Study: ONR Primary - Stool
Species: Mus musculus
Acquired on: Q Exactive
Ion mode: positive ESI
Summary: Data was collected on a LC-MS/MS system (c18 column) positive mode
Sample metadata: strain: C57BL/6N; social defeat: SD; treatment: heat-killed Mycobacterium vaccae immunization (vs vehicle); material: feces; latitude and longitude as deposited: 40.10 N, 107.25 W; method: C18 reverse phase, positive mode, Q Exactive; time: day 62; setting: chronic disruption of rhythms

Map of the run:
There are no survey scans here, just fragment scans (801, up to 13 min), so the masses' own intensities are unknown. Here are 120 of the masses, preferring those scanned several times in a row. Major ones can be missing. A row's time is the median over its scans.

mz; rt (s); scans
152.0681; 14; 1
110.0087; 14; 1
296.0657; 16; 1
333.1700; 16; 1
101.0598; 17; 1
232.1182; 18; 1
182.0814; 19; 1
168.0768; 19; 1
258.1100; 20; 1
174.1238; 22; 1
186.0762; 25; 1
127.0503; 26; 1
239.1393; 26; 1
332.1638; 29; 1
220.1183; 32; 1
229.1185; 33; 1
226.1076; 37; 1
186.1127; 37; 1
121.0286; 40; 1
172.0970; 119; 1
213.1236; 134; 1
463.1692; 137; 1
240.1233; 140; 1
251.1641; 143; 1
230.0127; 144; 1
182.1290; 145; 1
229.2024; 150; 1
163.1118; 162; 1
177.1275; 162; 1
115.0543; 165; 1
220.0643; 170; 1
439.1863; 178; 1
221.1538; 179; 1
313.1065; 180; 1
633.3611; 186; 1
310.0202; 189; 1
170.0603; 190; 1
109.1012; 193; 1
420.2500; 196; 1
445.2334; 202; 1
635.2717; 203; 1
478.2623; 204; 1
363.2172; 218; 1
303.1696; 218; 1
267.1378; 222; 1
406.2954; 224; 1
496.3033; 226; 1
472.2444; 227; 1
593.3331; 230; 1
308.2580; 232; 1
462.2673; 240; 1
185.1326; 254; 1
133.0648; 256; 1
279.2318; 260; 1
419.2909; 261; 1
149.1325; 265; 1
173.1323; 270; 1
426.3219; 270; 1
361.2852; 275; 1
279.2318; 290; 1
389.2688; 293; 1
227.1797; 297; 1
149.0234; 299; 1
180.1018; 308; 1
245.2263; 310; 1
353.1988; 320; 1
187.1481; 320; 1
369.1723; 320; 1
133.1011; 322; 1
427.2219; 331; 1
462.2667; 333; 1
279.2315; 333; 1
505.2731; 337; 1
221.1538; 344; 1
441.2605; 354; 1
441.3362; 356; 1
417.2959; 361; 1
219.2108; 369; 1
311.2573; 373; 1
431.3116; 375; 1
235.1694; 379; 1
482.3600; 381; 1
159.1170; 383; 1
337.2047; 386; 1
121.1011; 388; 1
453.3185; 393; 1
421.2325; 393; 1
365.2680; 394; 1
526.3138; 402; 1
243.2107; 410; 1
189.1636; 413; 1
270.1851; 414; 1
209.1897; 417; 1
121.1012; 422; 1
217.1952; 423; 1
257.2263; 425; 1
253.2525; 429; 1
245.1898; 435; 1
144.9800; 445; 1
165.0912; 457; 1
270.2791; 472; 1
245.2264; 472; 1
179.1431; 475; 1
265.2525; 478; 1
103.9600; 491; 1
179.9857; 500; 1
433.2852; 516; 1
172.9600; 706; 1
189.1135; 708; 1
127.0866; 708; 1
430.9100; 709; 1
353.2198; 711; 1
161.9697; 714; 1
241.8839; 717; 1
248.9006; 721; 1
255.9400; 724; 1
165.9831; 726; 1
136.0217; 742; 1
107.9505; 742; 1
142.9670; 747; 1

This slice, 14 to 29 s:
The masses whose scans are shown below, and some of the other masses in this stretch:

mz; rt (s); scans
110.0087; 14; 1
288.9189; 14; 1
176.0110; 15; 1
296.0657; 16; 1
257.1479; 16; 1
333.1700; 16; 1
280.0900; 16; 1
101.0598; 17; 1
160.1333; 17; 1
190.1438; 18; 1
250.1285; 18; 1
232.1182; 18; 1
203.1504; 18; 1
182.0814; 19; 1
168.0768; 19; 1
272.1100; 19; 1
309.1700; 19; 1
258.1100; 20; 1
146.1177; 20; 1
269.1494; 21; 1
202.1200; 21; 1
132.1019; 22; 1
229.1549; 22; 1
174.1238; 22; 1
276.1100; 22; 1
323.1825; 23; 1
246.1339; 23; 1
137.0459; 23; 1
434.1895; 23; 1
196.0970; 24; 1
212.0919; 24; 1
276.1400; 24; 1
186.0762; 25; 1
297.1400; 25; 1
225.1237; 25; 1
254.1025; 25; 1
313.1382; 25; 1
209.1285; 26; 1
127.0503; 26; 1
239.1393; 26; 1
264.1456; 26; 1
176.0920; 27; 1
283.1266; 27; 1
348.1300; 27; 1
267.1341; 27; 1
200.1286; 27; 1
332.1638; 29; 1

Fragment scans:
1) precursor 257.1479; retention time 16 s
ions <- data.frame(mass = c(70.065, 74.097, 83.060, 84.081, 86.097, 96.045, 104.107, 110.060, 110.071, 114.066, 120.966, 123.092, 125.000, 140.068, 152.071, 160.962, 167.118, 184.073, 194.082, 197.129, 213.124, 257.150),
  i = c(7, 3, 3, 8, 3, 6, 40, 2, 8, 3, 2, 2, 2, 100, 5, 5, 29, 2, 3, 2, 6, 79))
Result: Low-mass fragments fit 167.118 C9H15N2O+, 110.071 C5H8N3+, 104.107 C5H14NO+, 96.045 C5H6NO+, 84.081 C5H10N+, 70.065 C4H8N+. No confident formula. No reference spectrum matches.

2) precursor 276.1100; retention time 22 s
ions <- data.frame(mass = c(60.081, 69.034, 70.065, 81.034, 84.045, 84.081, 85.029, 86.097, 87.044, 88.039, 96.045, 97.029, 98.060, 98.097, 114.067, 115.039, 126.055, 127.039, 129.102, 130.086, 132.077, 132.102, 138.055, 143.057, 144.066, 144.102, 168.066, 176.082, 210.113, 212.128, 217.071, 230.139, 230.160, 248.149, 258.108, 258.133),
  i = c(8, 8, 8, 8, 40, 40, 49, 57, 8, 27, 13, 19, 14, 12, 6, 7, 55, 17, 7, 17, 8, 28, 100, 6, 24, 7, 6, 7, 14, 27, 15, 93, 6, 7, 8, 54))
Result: Low-mass fragments fit 144.066 C6H10NO3+, 138.055 C7H8NO2+, 132.102 C6H14NO2+, 130.086 C6H12NO2+, 127.039 C6H7O3+, 126.055 C6H8NO2+, 115.039 C5H7O3+, 114.067 C4H8N3O+, 98.097 C6H12N+, 98.060 C5H8NO+, 97.029 C5H5O2+, 96.045 C5H6NO+, 88.039 C3H6NO2+, 87.044 C4H7O2+, 86.097 C5H12N+, 85.029 C4H5O2+, 84.081 C5H10N+, 84.045 C4H6NO+, 81.034 C5H5O+, 70.065 C4H8N+, 69.034 C4H5O+, 60.081 C3H10N+. No confident formula. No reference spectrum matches.

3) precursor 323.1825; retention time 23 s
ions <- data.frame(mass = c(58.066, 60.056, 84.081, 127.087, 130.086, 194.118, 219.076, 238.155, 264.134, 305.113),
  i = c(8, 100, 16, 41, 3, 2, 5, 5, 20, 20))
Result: Ion formula probably C14H23N6O3+. Confidence 0.58.
Fragment ions:
  58.066 = C3H8N+
  84.081 = C5H10N+
  127.087 = C6H11N2O+
  238.155 = C12H20N3O2+
  264.134 = C13H18N3O3+

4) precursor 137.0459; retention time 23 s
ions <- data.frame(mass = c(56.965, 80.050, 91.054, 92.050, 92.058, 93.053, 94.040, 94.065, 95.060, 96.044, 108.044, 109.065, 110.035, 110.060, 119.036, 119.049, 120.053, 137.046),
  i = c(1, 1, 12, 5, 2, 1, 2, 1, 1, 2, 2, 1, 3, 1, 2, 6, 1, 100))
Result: Ion formula C5H5N4O+; adduct and structure open.

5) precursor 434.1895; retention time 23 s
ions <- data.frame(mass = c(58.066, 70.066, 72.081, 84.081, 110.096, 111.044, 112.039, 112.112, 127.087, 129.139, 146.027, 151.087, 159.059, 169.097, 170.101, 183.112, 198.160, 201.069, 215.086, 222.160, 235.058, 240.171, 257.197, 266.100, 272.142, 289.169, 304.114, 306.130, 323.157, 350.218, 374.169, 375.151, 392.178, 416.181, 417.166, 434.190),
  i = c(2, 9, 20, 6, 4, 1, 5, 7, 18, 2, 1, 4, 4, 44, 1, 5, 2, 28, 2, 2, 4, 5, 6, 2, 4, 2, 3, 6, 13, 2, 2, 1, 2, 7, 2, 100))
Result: Likely formula C17H31N5O4S2 ([M+H]+, ion C17H32N5O4S2+). Confidence 0.87. Class: Carboxylic acids and derivatives.
Fragment ions:
  58.066 = C3H8N+
  70.066 = C4H8N+
  72.081 = C4H10N+
  84.081 = C5H10N+
  110.096 = C7H12N+
  112.039 = C5H6NO2+
  112.112 = C7H14N+
  127.087 = C6H11N2O+
  129.139 = C7H17N2+
  151.087 = C8H11N2O+
  159.059 = C6H11N2OS+
  169.097 = C8H13N2O2+
  183.112 = C9H15N2O2+
  240.171 = C12H22N3O2+
  257.197 = C12H25N4O2+
  272.142 = C12H22N3O2S+
  289.169 = C12H25N4O2S+
  306.130 = C12H24N3O2S2+
  323.157 = C12H27N4O2S2+
  374.169 = C15H28N5O2S2+
  392.178 = C15H30N5O3S2+
  416.181 = C17H30N5O3S2+
  434.190 = C17H32N5O4S2+ (precursor)

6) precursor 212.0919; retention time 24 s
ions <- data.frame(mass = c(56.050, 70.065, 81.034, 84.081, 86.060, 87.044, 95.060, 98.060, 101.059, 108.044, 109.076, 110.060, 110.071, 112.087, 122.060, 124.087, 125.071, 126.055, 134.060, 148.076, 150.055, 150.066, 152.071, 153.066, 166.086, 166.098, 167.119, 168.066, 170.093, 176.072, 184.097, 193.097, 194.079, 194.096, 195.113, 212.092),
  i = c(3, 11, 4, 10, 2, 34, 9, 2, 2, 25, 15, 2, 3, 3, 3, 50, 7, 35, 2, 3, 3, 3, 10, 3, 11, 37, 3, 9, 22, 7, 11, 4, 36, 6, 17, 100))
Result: Ion formula C10H14NO4+; adduct and structure open. A better scan would help confirm this.

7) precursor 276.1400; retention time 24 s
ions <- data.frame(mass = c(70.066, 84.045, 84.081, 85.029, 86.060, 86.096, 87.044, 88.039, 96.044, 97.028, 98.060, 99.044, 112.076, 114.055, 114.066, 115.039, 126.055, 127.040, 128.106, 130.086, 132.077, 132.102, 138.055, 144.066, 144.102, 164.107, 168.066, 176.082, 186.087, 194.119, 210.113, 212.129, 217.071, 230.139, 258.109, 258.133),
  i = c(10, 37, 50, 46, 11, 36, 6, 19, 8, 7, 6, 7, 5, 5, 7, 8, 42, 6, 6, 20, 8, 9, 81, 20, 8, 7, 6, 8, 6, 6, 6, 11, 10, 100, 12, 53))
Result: Low-mass fragments fit 132.102 C6H14NO2+, 127.040 C6H7O3+, 126.055 C6H8NO2+, 112.076 C6H10NO+, 98.060 C5H8NO+, 96.044 C5H6NO+, 86.096 C5H12N+, 86.060 C4H8NO+, 84.081 C5H10N+, 84.045 C4H6NO+, 70.066 C4H8N+. No confident formula. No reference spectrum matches.

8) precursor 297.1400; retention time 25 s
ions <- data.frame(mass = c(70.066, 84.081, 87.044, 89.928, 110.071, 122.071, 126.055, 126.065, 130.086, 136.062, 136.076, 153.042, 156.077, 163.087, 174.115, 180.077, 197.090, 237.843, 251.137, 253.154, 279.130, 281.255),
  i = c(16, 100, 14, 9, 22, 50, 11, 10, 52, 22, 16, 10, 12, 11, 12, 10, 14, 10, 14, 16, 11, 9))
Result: Neutral losses: H2O to 279.130. Low-mass fragments fit 136.076 C8H10NO+, 130.086 C6H12NO2+, 126.055 C6H8NO2+, 122.071 C6H8N3+, 110.071 C5H8N3+, 87.044 C4H7O2+, 84.081 C5H10N+, 70.066 C4H8N+. No confident formula. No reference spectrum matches.

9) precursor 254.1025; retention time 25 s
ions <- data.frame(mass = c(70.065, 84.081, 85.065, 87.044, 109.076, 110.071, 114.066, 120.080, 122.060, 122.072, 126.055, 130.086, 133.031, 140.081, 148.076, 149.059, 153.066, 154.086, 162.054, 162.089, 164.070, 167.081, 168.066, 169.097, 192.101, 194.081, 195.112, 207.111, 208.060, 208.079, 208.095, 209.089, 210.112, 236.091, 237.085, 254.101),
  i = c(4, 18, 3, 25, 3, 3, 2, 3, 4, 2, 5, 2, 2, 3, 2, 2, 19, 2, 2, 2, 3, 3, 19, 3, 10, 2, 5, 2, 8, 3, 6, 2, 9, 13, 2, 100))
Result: Ion formula C12H16NO5+; adduct and structure open. Confidence 0.97.
Fragment ions:
  70.065 = C4H8N+
  84.081 = C5H10N+
  85.065 = C5H9O+
  87.044 = C4H7O2+
  120.080 = C8H10N+
  122.060 = C7H8NO+
  126.055 = C6H8NO2+
  130.086 = C6H12NO2+
  148.076 = C9H10NO+
  154.086 = C8H12NO2+
  162.054 = C9H8NO2+
  164.070 = C9H10NO2+
  168.066 = C8H10NO3+
  194.081 = C10H12NO3+
  208.060 = C10H10NO4+
  254.101 = C12H16NO5+ (precursor)

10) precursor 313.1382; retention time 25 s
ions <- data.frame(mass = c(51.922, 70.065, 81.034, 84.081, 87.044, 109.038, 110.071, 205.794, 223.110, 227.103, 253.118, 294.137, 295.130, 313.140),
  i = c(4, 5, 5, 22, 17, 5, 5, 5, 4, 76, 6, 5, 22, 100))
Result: Ion formula probably C14H21N2O6+. Confidence 0.64.
Fragment ions:
  70.065 = C4H8N+
  81.034 = C5H5O+
  84.081 = C5H10N+
  87.044 = C4H7O2+
  227.103 = C10H15N2O4+
  253.118 = C12H17N2O4+
  295.130 = C14H19N2O5+
  313.140 = C14H21N2O6+ (precursor)

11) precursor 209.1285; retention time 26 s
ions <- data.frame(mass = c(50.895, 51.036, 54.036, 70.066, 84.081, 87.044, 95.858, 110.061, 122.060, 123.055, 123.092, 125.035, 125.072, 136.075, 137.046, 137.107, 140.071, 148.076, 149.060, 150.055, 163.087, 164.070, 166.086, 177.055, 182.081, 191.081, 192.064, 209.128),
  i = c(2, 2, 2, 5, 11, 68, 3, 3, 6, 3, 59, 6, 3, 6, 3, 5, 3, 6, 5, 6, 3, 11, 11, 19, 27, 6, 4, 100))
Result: Ion formula probably C11H17N2O2+. Confidence 0.59.
Fragment ions:
  70.066 = C4H8N+
  84.081 = C5H10N+
  87.044 = C4H7O2+
  122.060 = C7H8NO+
  123.055 = C6H7N2O+
  123.092 = C7H11N2+
  125.035 = C5H5N2O2+
  136.075 = C8H10NO+
  137.107 = C8H13N2+
  148.076 = C9H10NO+
  149.060 = C9H9O2+
  150.055 = C8H8NO2+
  163.087 = C9H11N2O+
  164.070 = C9H10NO2+
  166.086 = C9H12NO2+
  209.128 = C11H17N2O2+ (precursor)

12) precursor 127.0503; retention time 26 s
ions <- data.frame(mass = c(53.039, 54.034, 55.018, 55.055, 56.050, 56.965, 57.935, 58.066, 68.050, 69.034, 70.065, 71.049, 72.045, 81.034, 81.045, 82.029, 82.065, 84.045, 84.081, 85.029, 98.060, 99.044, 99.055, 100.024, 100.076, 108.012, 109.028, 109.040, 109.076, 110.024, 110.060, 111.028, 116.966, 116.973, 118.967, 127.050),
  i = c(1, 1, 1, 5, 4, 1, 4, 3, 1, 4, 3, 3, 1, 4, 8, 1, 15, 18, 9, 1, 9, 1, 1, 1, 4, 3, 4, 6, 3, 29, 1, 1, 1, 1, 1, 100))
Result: [M+H]+ of C5H6N2O2, probably Thymine, Cc1cnc(O)nc1O. Confidence 0.84. Class: Diazines.
Fragment ions:
  55.055 = C4H7+
  56.050 = C3H6N+
  69.034 = C4H5O+
  71.049 = C4H7O+
  81.045 = C4H5N2+
  82.029 = C4H4NO+
  84.045 = C4H6NO+
  109.040 = C5H5N2O+
  110.024 = C5H4NO2+
  127.050 = C5H7N2O2+ (precursor)
Ranked candidates for C5H6N2O2 [M+H]+:
  0.84 Thymine, Cc1cnc(O)nc1O
  0.16 other

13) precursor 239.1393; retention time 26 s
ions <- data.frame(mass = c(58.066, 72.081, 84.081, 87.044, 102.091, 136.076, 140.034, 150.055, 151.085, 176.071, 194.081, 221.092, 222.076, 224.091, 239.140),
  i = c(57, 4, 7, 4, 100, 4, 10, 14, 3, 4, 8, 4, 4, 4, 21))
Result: Likely formula C12H18N2O3 ([M+H]+, ion C12H19N2O3+). A better scan would help confirm this. Confidence 0.84.
Fragment ions:
  58.066 = C3H8N+
  72.081 = C4H10N+
  84.081 = C5H10N+
  87.044 = C4H7O2+
  102.091 = C5H12NO+
  140.034 = C6H6NO3+
  150.055 = C8H8NO2+
  194.081 = C10H12NO3+
  239.140 = C12H19N2O3+ (precursor)

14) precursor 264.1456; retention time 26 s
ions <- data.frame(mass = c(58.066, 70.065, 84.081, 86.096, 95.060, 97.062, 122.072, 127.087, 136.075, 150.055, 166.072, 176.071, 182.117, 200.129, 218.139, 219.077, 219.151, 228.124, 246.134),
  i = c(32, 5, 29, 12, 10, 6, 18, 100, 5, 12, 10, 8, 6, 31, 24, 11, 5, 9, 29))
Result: Neutral losses: H2O to 246.134, CH2O2 + H2O to 200.129. Low-mass fragments fit 166.072 C6H8N5O+, 127.087 C6H11N2O+, 95.060 C5H7N2+, 86.096 C5H12N+, 84.081 C5H10N+, 58.066 C3H8N+. No confident formula. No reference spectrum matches.

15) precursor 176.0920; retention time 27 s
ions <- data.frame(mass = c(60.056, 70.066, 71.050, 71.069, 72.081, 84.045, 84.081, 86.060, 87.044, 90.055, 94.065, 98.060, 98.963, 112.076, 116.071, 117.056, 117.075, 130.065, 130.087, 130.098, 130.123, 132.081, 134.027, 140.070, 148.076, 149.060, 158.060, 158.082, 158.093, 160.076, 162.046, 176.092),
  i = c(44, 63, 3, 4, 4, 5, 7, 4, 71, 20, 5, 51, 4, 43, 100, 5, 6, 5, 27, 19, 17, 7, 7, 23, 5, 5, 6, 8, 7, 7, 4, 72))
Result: Likely formula C7H13NO4 ([M+H]+, ion C7H14NO4+). Confidence 0.94. Class: Carboxylic acids and derivatives.
Fragment ions:
  70.066 = C4H8N+
  72.081 = C4H10N+
  84.045 = C4H6NO+
  84.081 = C5H10N+
  87.044 = C4H7O2+
  90.055 = C3H8NO2+
  94.065 = C6H8N+
  98.060 = C5H8NO+
  112.076 = C6H10NO+
  116.071 = C5H10NO2+
  117.056 = C5H9O3+
  130.087 = C6H12NO2+
  140.070 = C7H10NO2+
  158.082 = C7H12NO3+
  176.092 = C7H14NO4+ (precursor)
Ranked candidates for C7H13NO4 [M+H]+:
  0.15 Spermidic acid, O=C(O)CCCNCCC(=O)O
  0.05 CC(CC(=O)O)NC(C)C(=O)O
  0.80 other

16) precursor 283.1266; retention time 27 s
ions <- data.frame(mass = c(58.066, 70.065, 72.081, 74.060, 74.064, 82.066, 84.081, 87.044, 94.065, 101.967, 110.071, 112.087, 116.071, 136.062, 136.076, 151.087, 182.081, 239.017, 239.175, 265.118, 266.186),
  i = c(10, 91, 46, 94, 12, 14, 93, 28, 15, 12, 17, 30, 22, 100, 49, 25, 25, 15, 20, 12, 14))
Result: Low-mass fragments fit 136.062 C5H6N5+, 116.071 C5H10NO2+, 112.087 C5H10N3+, 110.071 C5H8N3+, 94.065 C6H8N+, 87.044 C4H7O2+, 84.081 C5H10N+, 82.066 C5H8N+, 74.060 C3H8NO+, 72.081 C4H10N+, 70.065 C4H8N+, 58.066 C3H8N+. No confident formula. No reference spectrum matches.

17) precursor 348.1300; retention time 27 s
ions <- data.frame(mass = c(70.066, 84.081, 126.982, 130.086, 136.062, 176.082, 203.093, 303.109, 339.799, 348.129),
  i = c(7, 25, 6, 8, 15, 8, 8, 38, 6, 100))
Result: Neutral losses: CH3NO to 303.109. Tentative formulas, best first: C15H18N5O5+ 0.60. If right, neutral C15H17N5O5, [M+H]+. If C15H18N5O5+: fragments: 303.109 C14H15N4O4+, 203.093 C10H11N4O+, 176.082 C9H10N3O+, 136.062 C5H6N5+, 130.086 C6H12NO2+, 84.081 C5H10N+, 70.066 C4H8N+. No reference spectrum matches.

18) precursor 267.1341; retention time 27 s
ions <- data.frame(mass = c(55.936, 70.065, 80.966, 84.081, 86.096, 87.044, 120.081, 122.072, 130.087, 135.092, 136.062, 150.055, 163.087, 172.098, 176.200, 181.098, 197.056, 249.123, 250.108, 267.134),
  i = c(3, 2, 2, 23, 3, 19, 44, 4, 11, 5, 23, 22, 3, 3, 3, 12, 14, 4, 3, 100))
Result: Ion formula probably C13H19N2O4+. A better scan would help confirm this. Confidence 0.81.
Fragment ions:
  70.065 = C4H8N+
  84.081 = C5H10N+
  86.096 = C5H12N+
  87.044 = C4H7O2+
  120.081 = C8H10N+
  130.087 = C6H12NO2+
  135.092 = C8H11N2+
  150.055 = C8H8NO2+
  163.087 = C9H11N2O+
  172.098 = C8H14NO3+
  181.098 = C9H13N2O2+
  197.056 = C8H9N2O4+
  249.123 = C13H17N2O3+
  250.108 = C13H16NO4+
  267.134 = C13H19N2O4+ (precursor)

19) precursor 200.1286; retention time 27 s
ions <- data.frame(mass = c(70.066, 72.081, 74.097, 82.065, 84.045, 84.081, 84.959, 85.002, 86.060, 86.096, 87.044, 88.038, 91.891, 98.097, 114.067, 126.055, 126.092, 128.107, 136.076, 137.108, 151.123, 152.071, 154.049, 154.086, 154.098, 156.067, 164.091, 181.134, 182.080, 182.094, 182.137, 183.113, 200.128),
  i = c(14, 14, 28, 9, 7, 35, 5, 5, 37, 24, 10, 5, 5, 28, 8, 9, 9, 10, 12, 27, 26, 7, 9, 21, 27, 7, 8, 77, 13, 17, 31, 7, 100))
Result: Ion formula C10H18NO3+; adduct and structure open. A better scan would help confirm this. Confidence 0.93.
Fragment ions:
  70.066 = C4H8N+
  72.081 = C4H10N+
  74.097 = C4H12N+
  82.065 = C5H8N+
  84.045 = C4H6NO+
  84.081 = C5H10N+
  86.060 = C4H8NO+
  86.096 = C5H12N+
  87.044 = C4H7O2+
  98.097 = C6H12N+
  126.055 = C6H8NO2+
  126.092 = C7H12NO+
  128.107 = C7H14NO+
  136.076 = C8H10NO+
  152.071 = C8H10NO2+
  154.086 = C8H12NO2+
  156.067 = C7H10NO3+
  182.094 = C10H14O3+•
  200.128 = C10H18NO3+ (precursor)

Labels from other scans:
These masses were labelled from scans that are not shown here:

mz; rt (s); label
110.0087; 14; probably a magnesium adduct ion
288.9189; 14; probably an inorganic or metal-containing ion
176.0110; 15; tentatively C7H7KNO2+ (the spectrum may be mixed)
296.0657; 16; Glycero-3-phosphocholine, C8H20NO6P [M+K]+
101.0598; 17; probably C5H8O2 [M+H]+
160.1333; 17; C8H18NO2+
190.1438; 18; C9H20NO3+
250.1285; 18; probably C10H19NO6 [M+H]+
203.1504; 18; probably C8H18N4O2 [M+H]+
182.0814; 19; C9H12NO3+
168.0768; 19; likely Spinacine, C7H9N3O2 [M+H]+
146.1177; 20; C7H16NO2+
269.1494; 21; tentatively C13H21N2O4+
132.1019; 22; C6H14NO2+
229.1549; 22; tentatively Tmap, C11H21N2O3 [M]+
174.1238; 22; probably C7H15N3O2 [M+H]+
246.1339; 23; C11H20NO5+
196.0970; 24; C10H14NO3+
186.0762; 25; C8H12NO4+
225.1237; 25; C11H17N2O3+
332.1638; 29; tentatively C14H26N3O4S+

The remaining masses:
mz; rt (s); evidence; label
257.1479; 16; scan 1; unknown
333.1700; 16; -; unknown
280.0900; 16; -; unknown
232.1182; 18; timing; probably [M+H-H2O]+ of the molecule that gives 250.1285 (C10H19NO6)
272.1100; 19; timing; probably [M+Na]+ of the molecule that gives 250.1285 (C10H19NO6)
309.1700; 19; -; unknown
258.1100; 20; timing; probably [M+H]+ of the molecule that gives 296.0657 (Glycero-3-phosphocholine)
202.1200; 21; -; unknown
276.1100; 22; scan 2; unknown
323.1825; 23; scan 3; tentatively C14H23N6O3+
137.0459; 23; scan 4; probably C5H5N4O+
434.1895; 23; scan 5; probably C17H31N5O4S2 [M+H]+
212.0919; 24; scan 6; probably C10H14NO4+
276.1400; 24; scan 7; unknown
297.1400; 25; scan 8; unknown
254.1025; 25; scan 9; C12H16NO5+
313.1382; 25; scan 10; tentatively C14H21N2O6+
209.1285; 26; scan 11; tentatively C11H17N2O2+
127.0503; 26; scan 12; likely Thymine, C5H6N2O2 [M+H]+
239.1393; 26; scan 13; probably C12H18N2O3 [M+H]+
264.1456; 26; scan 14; unknown
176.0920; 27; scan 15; probably C7H13NO4 [M+H]+
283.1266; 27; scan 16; unknown
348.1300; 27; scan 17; unknown
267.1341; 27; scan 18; tentatively C13H19N2O4+
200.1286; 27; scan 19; probably C10H18NO3+

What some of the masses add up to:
- At 16 s, 2 masses probably come from one molecule, Glycero-3-phosphocholine (C8H20NO6P): 296.0657 [M+K]+ and 258.1100 [M+H]+.
- At 18 s, 3 masses probably come from one molecule, C10H19NO6: 250.1285 [M+H]+, 272.1100 [M+Na]+ and 232.1182 [M+H-H2O]+.